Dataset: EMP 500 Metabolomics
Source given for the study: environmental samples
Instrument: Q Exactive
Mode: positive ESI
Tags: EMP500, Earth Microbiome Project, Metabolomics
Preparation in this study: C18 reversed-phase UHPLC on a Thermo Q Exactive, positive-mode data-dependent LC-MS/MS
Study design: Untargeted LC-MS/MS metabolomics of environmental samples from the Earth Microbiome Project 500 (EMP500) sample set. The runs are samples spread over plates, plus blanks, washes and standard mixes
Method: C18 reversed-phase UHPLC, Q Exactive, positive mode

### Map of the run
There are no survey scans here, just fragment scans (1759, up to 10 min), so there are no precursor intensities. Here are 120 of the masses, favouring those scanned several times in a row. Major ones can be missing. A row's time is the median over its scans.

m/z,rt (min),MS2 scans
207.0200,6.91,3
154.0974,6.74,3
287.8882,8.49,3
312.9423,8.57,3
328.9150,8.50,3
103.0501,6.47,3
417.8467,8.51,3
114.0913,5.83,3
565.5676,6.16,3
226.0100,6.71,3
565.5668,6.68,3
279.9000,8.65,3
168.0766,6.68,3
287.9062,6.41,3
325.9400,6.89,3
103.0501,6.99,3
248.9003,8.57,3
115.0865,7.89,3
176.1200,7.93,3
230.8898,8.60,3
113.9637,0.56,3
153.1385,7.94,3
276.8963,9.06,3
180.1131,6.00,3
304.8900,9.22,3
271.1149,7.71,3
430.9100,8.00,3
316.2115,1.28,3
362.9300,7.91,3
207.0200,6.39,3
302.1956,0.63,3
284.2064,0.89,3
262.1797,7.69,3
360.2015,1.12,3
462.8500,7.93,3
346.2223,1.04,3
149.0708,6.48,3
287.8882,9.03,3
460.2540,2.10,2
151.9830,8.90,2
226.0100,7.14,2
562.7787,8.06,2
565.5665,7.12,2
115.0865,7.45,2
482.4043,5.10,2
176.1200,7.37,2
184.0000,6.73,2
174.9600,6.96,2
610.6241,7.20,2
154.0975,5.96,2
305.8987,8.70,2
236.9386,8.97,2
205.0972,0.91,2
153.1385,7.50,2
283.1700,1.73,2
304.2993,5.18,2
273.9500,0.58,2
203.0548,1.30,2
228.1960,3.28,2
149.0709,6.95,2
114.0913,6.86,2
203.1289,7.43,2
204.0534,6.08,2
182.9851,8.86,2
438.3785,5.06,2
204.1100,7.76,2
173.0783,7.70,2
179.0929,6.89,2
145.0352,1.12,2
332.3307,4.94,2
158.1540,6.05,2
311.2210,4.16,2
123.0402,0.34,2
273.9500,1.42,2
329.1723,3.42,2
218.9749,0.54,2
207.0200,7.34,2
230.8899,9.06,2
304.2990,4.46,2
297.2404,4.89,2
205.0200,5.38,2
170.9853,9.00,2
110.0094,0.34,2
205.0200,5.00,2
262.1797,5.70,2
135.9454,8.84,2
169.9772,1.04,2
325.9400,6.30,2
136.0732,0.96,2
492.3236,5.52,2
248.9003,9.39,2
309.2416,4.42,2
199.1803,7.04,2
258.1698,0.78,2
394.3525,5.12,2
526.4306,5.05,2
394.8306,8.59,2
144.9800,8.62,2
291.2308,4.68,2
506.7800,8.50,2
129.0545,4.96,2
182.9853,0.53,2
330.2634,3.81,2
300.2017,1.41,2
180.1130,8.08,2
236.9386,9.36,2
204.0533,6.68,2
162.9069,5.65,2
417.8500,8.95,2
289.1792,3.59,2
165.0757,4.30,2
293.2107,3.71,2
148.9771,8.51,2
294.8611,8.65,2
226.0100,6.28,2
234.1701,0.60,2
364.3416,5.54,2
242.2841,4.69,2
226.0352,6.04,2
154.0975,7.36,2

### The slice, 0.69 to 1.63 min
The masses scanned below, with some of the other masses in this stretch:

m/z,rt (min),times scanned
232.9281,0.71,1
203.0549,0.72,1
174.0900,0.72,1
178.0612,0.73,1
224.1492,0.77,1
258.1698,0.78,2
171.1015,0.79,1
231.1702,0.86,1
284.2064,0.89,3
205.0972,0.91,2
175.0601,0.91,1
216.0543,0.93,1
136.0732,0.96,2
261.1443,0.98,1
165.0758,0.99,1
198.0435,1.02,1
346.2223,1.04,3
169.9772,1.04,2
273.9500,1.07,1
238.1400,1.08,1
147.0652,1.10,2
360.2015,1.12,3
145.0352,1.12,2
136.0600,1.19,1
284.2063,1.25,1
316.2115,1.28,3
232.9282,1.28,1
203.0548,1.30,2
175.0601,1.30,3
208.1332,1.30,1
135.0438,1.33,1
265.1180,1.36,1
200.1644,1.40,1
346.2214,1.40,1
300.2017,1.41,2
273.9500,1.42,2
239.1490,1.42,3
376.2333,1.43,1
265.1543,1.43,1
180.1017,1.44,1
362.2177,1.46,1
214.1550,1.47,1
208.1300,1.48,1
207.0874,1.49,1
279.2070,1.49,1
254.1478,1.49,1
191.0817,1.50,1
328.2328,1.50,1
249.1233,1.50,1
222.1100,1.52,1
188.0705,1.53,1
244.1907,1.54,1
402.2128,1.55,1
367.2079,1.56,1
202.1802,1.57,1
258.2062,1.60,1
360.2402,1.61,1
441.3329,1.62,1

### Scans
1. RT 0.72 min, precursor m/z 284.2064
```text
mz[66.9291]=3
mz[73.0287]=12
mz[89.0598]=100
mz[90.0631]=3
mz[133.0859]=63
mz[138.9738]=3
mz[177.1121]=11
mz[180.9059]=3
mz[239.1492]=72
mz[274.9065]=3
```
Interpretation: Likely formula C12H26O6 ([M+NH4]+, ion C12H30NO6+).
Annotated peaks: 239.1492 C10H23O6+ loss of C2H7N | 133.0859 C6H13O3+ | 89.0598 C4H9O2+ | 73.0287 C3H5O2+
Ranked candidates for C12H26O6 [M+NH4]+: 54% 3,6,9,12,15-Pentaoxaheptadecan-1-ol, CCOCCOCCOCCOCCOCCO | 46% none of these

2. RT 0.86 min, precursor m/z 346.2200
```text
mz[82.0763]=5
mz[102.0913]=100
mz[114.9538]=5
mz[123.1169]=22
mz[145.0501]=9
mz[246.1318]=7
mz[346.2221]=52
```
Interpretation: Likely formula C17H31NO6 ([M+H]+, ion C17H32NO6+).
Annotated peaks: 346.2221 precursor | 145.0501 C6H9O4+ | 123.1169 C9H15+ | 102.0913 C5H12NO+
Ranked candidates for C17H31NO6 [M+H]+: 16% CC1(C)CC(OC(=O)CCC(=O)OCCO)CC(C)(C)N1CCO (in silico) | 5% CC1(C)CC(OCCOC(=O)CCC(=O)O)CC(C)(C)N1CCO (in silico) | 79% none of these

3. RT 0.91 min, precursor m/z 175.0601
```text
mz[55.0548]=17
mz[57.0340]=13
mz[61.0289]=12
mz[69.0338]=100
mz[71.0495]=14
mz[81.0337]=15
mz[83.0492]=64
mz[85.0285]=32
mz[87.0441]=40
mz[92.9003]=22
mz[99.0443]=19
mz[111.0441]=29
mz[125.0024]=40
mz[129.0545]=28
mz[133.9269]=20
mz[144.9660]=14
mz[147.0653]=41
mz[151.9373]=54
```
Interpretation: Ion formula C7H11O5+; adduct and structure open.
Annotated peaks: 147.0653 C6H11O4+ loss of CO | 129.0545 C6H9O3+ loss of CH2O2 | 111.0441 C6H7O2+ loss of CH2O2 + H2O | 99.0443 C5H7O2+ loss of C2H4O3 | 87.0441 C4H7O2+ loss of C3H4O3 | 85.0285 C4H5O2+ loss of C3H6O3 | 83.0492 C5H7O+ loss of C2H4O4 | 81.0337 C5H5O+ loss of C2H6O4 | 71.0495 C4H7O+ loss of C3H4O4 | 69.0338 C4H5O+ loss of C3H6O4 | 61.0289 C2H5O2+ loss of C5H6O3 | 57.0340 C3H5O+ loss of C4H6O4 | 55.0548 C4H7+ loss of C3H4O5
Ranked candidates: 29% O=COC1COC2C(O)COC12 as [M+H]+ | 6% O=COC(CO)C1OCC(O)C1O as [M+H-H2O]+ | 3% [2-(3,4-dihydroxyoxolan-2-yl)-2-hydroxyethyl] formate, O=COCC(O)C1OCC(O)C1O as [M+H-H2O]+ | 62% none of these

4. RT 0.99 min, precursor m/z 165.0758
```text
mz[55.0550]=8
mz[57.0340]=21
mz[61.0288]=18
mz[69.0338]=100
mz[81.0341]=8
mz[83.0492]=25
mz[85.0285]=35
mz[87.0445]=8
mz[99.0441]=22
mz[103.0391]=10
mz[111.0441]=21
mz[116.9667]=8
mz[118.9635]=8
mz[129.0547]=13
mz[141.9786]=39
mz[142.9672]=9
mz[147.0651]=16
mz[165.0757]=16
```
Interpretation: Ion formula C6H13O5+; adduct and structure open. Likely class: Organooxygen compounds.
Annotated peaks: 165.0757 precursor | 147.0651 C6H11O4+ loss of H2O | 129.0547 C6H9O3+ loss of 2 H2O | 111.0441 C6H7O2+ loss of 3 H2O | 103.0391 C4H7O3+ loss of C2H6O2 | 99.0441 C5H7O2+ | 87.0445 C4H7O2+ loss of C2H6O3 | 85.0285 C4H5O2+ | 83.0492 C5H7O+ | 81.0341 C5H5O+ | 69.0338 C4H5O+ | 61.0288 C2H5O2+ loss of C4H8O3 | 57.0340 C3H5O+ loss of C3H8O4 | 55.0550 C4H7+ loss of C2H6O5

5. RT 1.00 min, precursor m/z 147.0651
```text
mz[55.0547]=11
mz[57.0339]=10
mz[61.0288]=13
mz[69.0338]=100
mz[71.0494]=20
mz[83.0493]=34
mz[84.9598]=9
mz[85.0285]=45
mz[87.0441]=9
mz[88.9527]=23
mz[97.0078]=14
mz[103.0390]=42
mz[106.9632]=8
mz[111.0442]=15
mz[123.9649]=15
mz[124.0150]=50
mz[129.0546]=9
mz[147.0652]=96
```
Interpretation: Ion formula C6H11O4+; adduct and structure open.
Annotated peaks: 147.0652 precursor | 129.0546 C6H9O3+ loss of H2O | 111.0442 C6H7O2+ loss of 2 H2O | 103.0390 C4H7O3+ loss of C2H4O | 87.0441 C4H7O2+ loss of C2H4O2 | 85.0285 C4H5O2+ loss of C2H6O2 | 83.0493 C5H7O+ loss of CH2O2 + H2O | 71.0494 C4H7O+ loss of C2H4O3 | 69.0338 C4H5O+ loss of C2H6O3 | 61.0288 C2H5O2+ loss of C4H6O2 | 57.0339 C3H5O+ loss of C3H6O3 | 55.0547 C4H7+ loss of C2H4O4
Ranked candidates: 21% Isosorbide, OC1COC2C(O)COC12 as [M+H]+ | 8% 1,5-anhydro-glucitol, OCC1OCC(O)C(O)C1O as [M+H-H2O]+ | 7% Arabino-2-deoxyhexose, OCC1OC(O)CC(O)C1O as [M+H-H2O]+ | 5% 2-[(1R)-1,2-dihydroxyethyl]oxolane-3,4-diol, OCC(O)C1OCC(O)C1O as [M+H-H2O]+ | 3% 5-[(1R)-1,2-dihydroxyethyl]oxolane-2,4-diol, OCC(O)C1OC(O)CC1O as [M+H-H2O]+ | 56% none of these

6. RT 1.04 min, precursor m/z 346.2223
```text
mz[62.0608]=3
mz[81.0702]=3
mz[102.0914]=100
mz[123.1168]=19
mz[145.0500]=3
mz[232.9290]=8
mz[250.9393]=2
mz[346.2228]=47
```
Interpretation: Likely formula C17H31NO6 ([M+H]+, ion C17H32NO6+).
Annotated peaks: 346.2228 precursor | 123.1168 C9H15+ | 102.0914 C5H12NO+
Ranked candidates for C17H31NO6 [M+H]+: 16% CC1(C)CC(OC(=O)CCC(=O)OCCO)CC(C)(C)N1CCO (in silico) | 5% CC1(C)CC(OCCOC(=O)CCC(=O)O)CC(C)(C)N1CCO (in silico) | 79% none of these

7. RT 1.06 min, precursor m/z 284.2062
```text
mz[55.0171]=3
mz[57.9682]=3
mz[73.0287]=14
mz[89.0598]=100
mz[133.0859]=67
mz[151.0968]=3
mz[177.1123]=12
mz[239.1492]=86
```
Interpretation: Likely formula C12H26O6 ([M+NH4]+, ion C12H30NO6+).
Annotated peaks: 239.1492 C10H23O6+ loss of C2H7N | 133.0859 C6H13O3+ | 89.0598 C4H9O2+ | 73.0287 C3H5O2+
Ranked candidates for C12H26O6 [M+NH4]+: 54% 3,6,9,12,15-Pentaoxaheptadecan-1-ol, CCOCCOCCOCCOCCOCCO | 46% none of these

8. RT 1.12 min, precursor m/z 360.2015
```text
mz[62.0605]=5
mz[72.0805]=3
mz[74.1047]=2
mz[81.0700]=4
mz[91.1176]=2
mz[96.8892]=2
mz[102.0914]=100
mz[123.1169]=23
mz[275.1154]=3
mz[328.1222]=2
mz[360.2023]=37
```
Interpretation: Likely formula C17H29NO7 ([M+H]+, ion C17H30NO7+).
Annotated peaks: 360.2023 precursor | 123.1169 C9H15+ | 102.0914 C5H12NO+ | 62.0605 C2H8NO+
Ranked candidates for C17H29NO7 [M+H]+: 13% CC1(C)CC(OC(=O)CC(CC(=O)O)C(=O)O)CC(C)(C)N1CCO (in silico) | 87% none of these

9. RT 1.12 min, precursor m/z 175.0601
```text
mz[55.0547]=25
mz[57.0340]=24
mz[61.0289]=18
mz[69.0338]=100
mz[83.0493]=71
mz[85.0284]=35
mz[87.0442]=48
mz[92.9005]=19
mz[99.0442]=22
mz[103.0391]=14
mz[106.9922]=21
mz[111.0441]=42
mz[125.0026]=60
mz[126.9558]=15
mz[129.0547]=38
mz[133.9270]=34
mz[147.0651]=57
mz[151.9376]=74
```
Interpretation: Ion formula C7H11O5+; adduct and structure open.
Annotated peaks: 147.0651 C6H11O4+ loss of CO | 129.0547 C6H9O3+ loss of CH2O2 | 111.0441 C6H7O2+ loss of CH2O2 + H2O | 103.0391 C4H7O3+ loss of C3H4O2 | 99.0442 C5H7O2+ loss of C2H4O3 | 87.0442 C4H7O2+ loss of C3H4O3 | 85.0284 C4H5O2+ loss of C3H6O3 | 83.0493 C5H7O+ loss of C2H4O4 | 69.0338 C4H5O+ loss of C3H6O4 | 61.0289 C2H5O2+ loss of C5H6O3 | 57.0340 C3H5O+ loss of C4H6O4 | 55.0547 C4H7+ loss of C3H4O5
Ranked candidates: 29% O=COC1COC2C(O)COC12 as [M+H]+ | 6% O=COC(CO)C1OCC(O)C1O as [M+H-H2O]+ | 3% [2-(3,4-dihydroxyoxolan-2-yl)-2-hydroxyethyl] formate, O=COCC(O)C1OCC(O)C1O as [M+H-H2O]+ | 62% none of these

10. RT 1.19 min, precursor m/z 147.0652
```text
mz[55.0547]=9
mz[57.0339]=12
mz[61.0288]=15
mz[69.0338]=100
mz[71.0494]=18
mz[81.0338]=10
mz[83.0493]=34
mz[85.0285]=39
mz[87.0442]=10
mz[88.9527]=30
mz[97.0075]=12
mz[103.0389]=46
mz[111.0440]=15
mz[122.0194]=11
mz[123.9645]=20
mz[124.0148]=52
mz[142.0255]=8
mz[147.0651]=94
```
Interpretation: Ion formula C6H11O4+; adduct and structure open.
Annotated peaks: 147.0651 precursor | 111.0440 C6H7O2+ loss of 2 H2O | 103.0389 C4H7O3+ loss of C2H4O | 87.0442 C4H7O2+ loss of C2H4O2 | 85.0285 C4H5O2+ loss of C2H6O2 | 83.0493 C5H7O+ loss of CH2O2 + H2O | 81.0338 C5H5O+ | 71.0494 C4H7O+ loss of C2H4O3 | 69.0338 C4H5O+ loss of C2H6O3 | 61.0288 C2H5O2+ loss of C4H6O2 | 57.0339 C3H5O+ loss of C3H6O3 | 55.0547 C4H7+ loss of C2H4O4
Ranked candidates: 21% Isosorbide, OC1COC2C(O)COC12 as [M+H]+ | 8% 1,5-anhydro-glucitol, OCC1OCC(O)C(O)C1O as [M+H-H2O]+ | 7% Arabino-2-deoxyhexose, OCC1OC(O)CC(O)C1O as [M+H-H2O]+ | 5% 2-[(1R)-1,2-dihydroxyethyl]oxolane-3,4-diol, OCC(O)C1OCC(O)C1O as [M+H-H2O]+ | 3% 5-[(1R)-1,2-dihydroxyethyl]oxolane-2,4-diol, OCC(O)C1OC(O)CC1O as [M+H-H2O]+ | 56% none of these

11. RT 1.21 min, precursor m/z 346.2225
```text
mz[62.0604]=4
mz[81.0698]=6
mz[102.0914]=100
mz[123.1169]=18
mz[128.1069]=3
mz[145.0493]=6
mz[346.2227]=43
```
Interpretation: Likely formula C17H31NO6 ([M+H]+, ion C17H32NO6+).
Annotated peaks: 346.2227 precursor | 145.0493 C6H9O4+ | 123.1169 C9H15+ | 102.0914 C5H12NO+ | 81.0698 C6H9+
Ranked candidates for C17H31NO6 [M+H]+: 16% CC1(C)CC(OC(=O)CCC(=O)OCCO)CC(C)(C)N1CCO (in silico) | 5% CC1(C)CC(OCCOC(=O)CCC(=O)O)CC(C)(C)N1CCO (in silico) | 79% none of these

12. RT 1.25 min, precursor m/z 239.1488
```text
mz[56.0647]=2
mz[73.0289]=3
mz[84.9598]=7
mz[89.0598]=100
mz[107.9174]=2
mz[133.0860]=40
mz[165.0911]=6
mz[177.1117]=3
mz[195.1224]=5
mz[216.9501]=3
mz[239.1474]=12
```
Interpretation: Ion formula C10H23O6+; adduct and structure open. Likely class: Organooxygen compounds. Possibly formed in the source.
Annotated peaks: 239.1474 precursor | 195.1224 C8H19O5+ loss of C2H4O | 133.0860 C6H13O3+ loss of C4H10O3 | 89.0598 C4H9O2+ loss of C6H14O4

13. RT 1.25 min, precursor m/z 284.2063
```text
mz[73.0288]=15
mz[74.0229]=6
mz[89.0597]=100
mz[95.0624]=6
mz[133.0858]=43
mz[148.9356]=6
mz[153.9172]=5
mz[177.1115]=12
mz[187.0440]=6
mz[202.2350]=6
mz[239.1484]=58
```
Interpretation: Likely formula C12H26O6 ([M+NH4]+, ion C12H30NO6+). Likely class: Organooxygen compounds.
Annotated peaks: 239.1484 C10H23O6+ loss of C2H7N | 133.0858 C6H13O3+ | 89.0597 C4H9O2+ | 73.0288 C3H5O2+
Ranked candidates for C12H26O6 [M+NH4]+: 54% 3,6,9,12,15-Pentaoxaheptadecan-1-ol, CCOCCOCCOCCOCCOCCO | 46% none of these

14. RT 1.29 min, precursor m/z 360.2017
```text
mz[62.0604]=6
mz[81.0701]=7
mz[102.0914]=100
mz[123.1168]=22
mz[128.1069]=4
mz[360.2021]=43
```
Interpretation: Likely formula C17H29NO7 ([M+H]+, ion C17H30NO7+).
Annotated peaks: 360.2021 precursor | 128.1069 C7H14NO+ | 123.1168 C9H15+ | 102.0914 C5H12NO+ | 81.0701 C6H9+ | 62.0604 C2H8NO+
Ranked candidates for C17H29NO7 [M+H]+: 13% CC1(C)CC(OC(=O)CC(CC(=O)O)C(=O)O)CC(C)(C)N1CCO (in silico) | 87% none of these

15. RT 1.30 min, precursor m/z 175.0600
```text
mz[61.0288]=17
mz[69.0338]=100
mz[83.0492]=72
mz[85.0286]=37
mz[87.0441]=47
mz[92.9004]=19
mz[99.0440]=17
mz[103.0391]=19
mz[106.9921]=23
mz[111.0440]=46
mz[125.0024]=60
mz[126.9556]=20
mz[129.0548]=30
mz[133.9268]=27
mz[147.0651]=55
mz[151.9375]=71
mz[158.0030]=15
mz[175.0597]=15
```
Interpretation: Ion formula C7H11O5+; adduct and structure open.
Annotated peaks: 175.0597 precursor | 147.0651 C6H11O4+ loss of CO | 129.0548 C6H9O3+ loss of CH2O2 | 111.0440 C6H7O2+ loss of CH2O2 + H2O | 103.0391 C4H7O3+ loss of C3H4O2 | 99.0440 C5H7O2+ loss of C2H4O3 | 87.0441 C4H7O2+ loss of C3H4O3 | 85.0286 C4H5O2+ loss of C3H6O3 | 83.0492 C5H7O+ loss of C2H4O4 | 69.0338 C4H5O+ loss of C3H6O4 | 61.0288 C2H5O2+ loss of C5H6O3
Ranked candidates: 29% O=COC1COC2C(O)COC12 as [M+H]+ | 6% O=COC(CO)C1OCC(O)C1O as [M+H-H2O]+ | 3% [2-(3,4-dihydroxyoxolan-2-yl)-2-hydroxyethyl] formate, O=COCC(O)C1OCC(O)C1O as [M+H-H2O]+ | 62% none of these

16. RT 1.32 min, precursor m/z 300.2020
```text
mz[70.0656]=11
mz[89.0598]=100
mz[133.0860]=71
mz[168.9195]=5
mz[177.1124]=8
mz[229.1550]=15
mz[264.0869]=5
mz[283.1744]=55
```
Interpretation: Best structure, with high confidence: Hexaethylene glycol, OCCOCCOCCOCCOCCOCCO (C12H26O7, [M+NH4]+). Likely class: Organooxygen compounds.
Annotated peaks: 283.1744 C12H27O7+ loss of NH3 | 133.0860 C6H13O3+ (*CCOCCOCCO) | 89.0598 C4H9O2+ (*CCOCCO)
Ranked candidates for C12H26O7 [M+NH4]+: 93% Hexaethylene glycol, OCCOCCOCCOCCOCCOCCO | 7% none of these

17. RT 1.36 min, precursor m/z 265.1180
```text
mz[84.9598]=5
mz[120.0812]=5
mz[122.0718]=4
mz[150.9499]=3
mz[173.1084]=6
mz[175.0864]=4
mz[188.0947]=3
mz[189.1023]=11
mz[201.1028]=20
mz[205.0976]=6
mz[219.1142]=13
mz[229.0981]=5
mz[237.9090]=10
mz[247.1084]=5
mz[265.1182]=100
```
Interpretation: Likely formula C13H16N2O4 ([M+H]+, ion C13H17N2O4+).
Annotated peaks: 265.1182 precursor | 247.1084 C13H15N2O3+ loss of H2O | 229.0981 C13H13N2O2+ loss of 2 H2O | 219.1142 C12H15N2O2+ loss of CH2O2 | 205.0976 C11H13N2O2+ loss of C2H4O2 | 201.1028 C12H13N2O+ loss of CH2O2 + H2O | 189.1023 C11H13N2O+ loss of C2H4O3 | 188.0947 C11H12N2O+• | 175.0864 C10H11N2O+ loss of C3H6O3 | 173.1084 C11H13N2+ loss of C2H4O4 | 122.0718 C8H10O+• | 120.0812 C8H10N+ loss of C5H7NO4

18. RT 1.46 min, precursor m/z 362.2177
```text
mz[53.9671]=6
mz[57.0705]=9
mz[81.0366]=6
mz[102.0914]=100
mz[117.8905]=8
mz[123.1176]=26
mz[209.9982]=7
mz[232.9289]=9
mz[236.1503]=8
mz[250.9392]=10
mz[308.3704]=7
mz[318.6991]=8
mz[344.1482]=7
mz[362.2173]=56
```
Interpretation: Small ions: 123.1176 C9H15+, 57.0705 C4H9+. Formula candidates: C17H32NO7+ 0.32.

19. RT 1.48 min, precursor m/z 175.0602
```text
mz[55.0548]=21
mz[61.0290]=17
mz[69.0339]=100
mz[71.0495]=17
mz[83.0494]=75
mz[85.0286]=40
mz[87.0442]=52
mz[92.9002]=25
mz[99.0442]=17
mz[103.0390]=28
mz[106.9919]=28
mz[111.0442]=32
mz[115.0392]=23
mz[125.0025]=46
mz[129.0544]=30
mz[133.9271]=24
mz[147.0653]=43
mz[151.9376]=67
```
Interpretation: Ion formula C7H11O5+; adduct and structure open.
Annotated peaks: 147.0653 C6H11O4+ loss of CO | 129.0544 C6H9O3+ loss of CH2O2 | 115.0392 C5H7O3+ loss of C2H4O2 | 111.0442 C6H7O2+ loss of CH2O2 + H2O | 103.0390 C4H7O3+ loss of C3H4O2 | 99.0442 C5H7O2+ loss of C2H4O3 | 87.0442 C4H7O2+ loss of C3H4O3 | 85.0286 C4H5O2+ loss of C3H6O3 | 83.0494 C5H7O+ loss of C2H4O4 | 71.0495 C4H7O+ loss of C3H4O4 | 69.0339 C4H5O+ loss of C3H6O4 | 61.0290 C2H5O2+ loss of C5H6O3 | 55.0548 C4H7+ loss of C3H4O5
Ranked candidates: 29% O=COC1COC2C(O)COC12 as [M+H]+ | 6% O=COC(CO)C1OCC(O)C1O as [M+H-H2O]+ | 3% [2-(3,4-dihydroxyoxolan-2-yl)-2-hydroxyethyl] formate, O=COCC(O)C1OCC(O)C1O as [M+H-H2O]+ | 62% none of these

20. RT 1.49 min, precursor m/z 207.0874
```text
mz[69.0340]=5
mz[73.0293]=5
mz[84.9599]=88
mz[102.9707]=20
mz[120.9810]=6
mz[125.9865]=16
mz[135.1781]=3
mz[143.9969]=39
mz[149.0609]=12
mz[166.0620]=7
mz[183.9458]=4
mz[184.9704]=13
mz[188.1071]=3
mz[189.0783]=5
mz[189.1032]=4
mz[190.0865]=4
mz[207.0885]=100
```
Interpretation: Small ions: 73.0293 C3H5O2+, 69.0340 C4H5O+.

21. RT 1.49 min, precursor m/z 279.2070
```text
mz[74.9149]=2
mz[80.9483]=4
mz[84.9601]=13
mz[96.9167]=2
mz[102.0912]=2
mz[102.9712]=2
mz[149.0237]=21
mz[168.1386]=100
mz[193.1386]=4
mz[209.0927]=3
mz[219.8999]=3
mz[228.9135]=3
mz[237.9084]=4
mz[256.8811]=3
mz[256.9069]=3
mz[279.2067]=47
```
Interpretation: Tentative composition C16H27N2O2+.
Annotated peaks: 279.2067 precursor | 168.1386 C10H18NO+ loss of C6H9NO
Ranked candidates for C16H26N2O2 [M+H]+: 36% Lycocernuine, CC1CC2CC3CCCC(=O)N3C3CCC(O)C(C1)N23 | 64% none of these

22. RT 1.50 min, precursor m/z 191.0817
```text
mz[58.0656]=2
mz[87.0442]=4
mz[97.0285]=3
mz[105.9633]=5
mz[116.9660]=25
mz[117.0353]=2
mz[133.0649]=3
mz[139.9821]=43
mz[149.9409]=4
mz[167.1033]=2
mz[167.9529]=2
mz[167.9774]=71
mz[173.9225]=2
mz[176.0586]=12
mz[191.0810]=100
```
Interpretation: Reads as inorganic or metal-containing ion.

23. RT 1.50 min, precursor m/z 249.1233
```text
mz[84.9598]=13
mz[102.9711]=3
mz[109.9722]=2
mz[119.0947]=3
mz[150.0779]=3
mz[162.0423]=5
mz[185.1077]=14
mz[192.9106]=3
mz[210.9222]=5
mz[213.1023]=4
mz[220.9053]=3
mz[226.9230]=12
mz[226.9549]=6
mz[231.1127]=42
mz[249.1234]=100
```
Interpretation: Tentative composition C13H17N2O3+. The call may need more than this one scan.
Annotated peaks: 249.1234 precursor | 231.1127 C13H15N2O2+ loss of H2O | 213.1023 C13H13N2O+ loss of 2 H2O | 185.1077 C12H13N2+ loss of CH2O2 + H2O | 162.0423 C8H6N2O2+•

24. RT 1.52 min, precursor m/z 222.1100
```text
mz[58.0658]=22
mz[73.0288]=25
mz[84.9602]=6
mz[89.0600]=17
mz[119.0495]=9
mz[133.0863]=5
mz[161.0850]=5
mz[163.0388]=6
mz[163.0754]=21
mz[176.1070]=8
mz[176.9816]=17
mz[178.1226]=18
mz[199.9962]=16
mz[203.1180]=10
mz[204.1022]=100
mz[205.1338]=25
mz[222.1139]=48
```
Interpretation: Ion formula C10H17NNaO3+; adduct and structure open. This ion alone may not settle the call.

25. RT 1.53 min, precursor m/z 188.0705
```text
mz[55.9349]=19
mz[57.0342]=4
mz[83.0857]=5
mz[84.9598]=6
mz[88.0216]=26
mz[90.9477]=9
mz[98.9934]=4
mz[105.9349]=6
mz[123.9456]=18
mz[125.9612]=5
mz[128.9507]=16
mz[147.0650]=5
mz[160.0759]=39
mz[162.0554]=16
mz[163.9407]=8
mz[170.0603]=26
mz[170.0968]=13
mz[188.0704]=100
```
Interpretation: Ion formula C11H10NO2+; adduct and structure open.

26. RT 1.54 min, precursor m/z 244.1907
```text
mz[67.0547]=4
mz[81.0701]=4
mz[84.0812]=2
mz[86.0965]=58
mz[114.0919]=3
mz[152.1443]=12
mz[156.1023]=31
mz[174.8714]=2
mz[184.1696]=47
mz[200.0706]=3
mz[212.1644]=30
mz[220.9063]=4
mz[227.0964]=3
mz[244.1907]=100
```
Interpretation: Likely formula C13H25NO3 ([M+H]+, ion C13H26NO3+).
Annotated peaks: 244.1907 precursor | 212.1644 C12H22NO2+ loss of CH4O | 184.1696 C11H22NO+ loss of C2H4O2 | 156.1023 C8H14NO2+ loss of C5H12O | 152.1443 C10H18N+ loss of C3H8O3 | 114.0919 C6H12NO+ loss of C7H14O2 | 86.0965 C5H12N+ loss of C8H14O3 | 84.0812 C5H10N+ loss of C8H16O3 | 81.0701 C6H9+ loss of C7H17NO3 | 67.0547 C5H7+ loss of C8H19NO3

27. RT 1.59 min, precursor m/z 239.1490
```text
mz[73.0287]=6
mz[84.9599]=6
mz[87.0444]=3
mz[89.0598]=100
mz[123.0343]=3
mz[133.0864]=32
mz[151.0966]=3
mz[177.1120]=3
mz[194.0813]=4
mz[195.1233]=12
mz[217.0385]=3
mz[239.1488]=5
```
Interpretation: [M+H]+ of C10H22O6, probably pentaethylene glycol, OCCOCCOCCOCCOCCO. Likely class: Organooxygen compounds.
Annotated peaks: 239.1488 precursor | 195.1233 C8H19O5+ loss of C2H4O | 133.0864 C6H13O3+ (*CCOCCOCCO) | 89.0598 C4H9O2+ (*CCOCCO) | 73.0287 C3H5O2+
Ranked candidates for C10H22O6 [M+H]+: 79% pentaethylene glycol, OCCOCCOCCOCCOCCO | 21% none of these

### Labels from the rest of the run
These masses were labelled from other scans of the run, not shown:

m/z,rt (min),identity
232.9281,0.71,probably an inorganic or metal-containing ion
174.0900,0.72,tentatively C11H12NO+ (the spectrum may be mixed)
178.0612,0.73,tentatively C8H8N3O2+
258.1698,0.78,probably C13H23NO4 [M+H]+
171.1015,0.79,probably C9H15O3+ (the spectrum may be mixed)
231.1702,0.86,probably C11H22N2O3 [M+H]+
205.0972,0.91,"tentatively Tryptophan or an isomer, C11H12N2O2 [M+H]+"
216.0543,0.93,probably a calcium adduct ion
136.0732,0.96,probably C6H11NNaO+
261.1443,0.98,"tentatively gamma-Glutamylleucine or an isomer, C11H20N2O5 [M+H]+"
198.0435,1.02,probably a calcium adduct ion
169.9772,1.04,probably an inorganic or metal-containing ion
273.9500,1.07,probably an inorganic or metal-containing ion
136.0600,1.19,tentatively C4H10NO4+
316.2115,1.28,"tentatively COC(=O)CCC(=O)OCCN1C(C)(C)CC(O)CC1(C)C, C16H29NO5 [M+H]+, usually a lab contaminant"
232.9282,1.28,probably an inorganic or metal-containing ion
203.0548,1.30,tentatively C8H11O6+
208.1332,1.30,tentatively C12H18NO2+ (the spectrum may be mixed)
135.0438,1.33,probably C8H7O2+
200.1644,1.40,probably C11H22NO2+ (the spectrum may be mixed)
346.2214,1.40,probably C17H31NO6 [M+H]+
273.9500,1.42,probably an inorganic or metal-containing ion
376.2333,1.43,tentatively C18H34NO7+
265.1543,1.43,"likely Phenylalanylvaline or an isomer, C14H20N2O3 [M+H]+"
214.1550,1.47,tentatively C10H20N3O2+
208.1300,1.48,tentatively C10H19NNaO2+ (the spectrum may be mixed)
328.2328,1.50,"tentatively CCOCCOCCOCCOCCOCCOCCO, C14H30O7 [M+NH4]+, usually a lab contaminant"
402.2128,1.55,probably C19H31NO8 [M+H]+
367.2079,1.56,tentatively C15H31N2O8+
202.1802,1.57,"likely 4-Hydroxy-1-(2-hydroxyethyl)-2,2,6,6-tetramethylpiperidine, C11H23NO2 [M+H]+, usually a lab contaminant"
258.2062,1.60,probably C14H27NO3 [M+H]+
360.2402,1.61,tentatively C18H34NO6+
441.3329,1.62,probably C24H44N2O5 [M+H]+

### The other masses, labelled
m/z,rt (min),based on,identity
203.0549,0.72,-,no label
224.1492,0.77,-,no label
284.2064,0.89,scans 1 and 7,probably C12H26O6 [M+NH4]+
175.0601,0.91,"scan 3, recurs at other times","C7H11O5+ (perhaps background, or a peak's tail)"
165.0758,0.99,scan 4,C6H13O5+
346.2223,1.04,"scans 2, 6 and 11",probably C17H31NO6 [M+H]+
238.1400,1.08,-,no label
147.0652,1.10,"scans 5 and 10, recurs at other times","C6H11O4+ (perhaps background, or a peak's tail)"
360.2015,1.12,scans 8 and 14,probably C17H29NO7 [M+H]+
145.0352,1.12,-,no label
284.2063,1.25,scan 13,"probably C12H26O6 [M+NH4]+, in a PEG-type series, so probably a contaminant"
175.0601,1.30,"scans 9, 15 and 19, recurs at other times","C7H11O5+ (perhaps background, or a peak's tail)"
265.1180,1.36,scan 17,probably C13H16N2O4 [M+H]+
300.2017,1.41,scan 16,"Hexaethylene glycol, C12H26O7 [M+NH4]+, usually a lab contaminant"
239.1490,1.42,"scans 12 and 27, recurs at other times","likely pentaethylene glycol, C10H22O6 [M+H]+, usually a lab contaminant (perhaps background, or a peak's tail)"
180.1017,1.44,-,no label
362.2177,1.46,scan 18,no label
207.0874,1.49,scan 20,no label
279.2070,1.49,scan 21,tentatively C16H27N2O2+
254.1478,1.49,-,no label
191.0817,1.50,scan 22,probably an inorganic or metal-containing ion
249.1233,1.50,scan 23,tentatively C13H17N2O3+
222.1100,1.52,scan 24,probably C10H17NNaO3+
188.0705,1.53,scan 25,probably C11H10NO2+
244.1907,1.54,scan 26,probably C13H25NO3 [M+H]+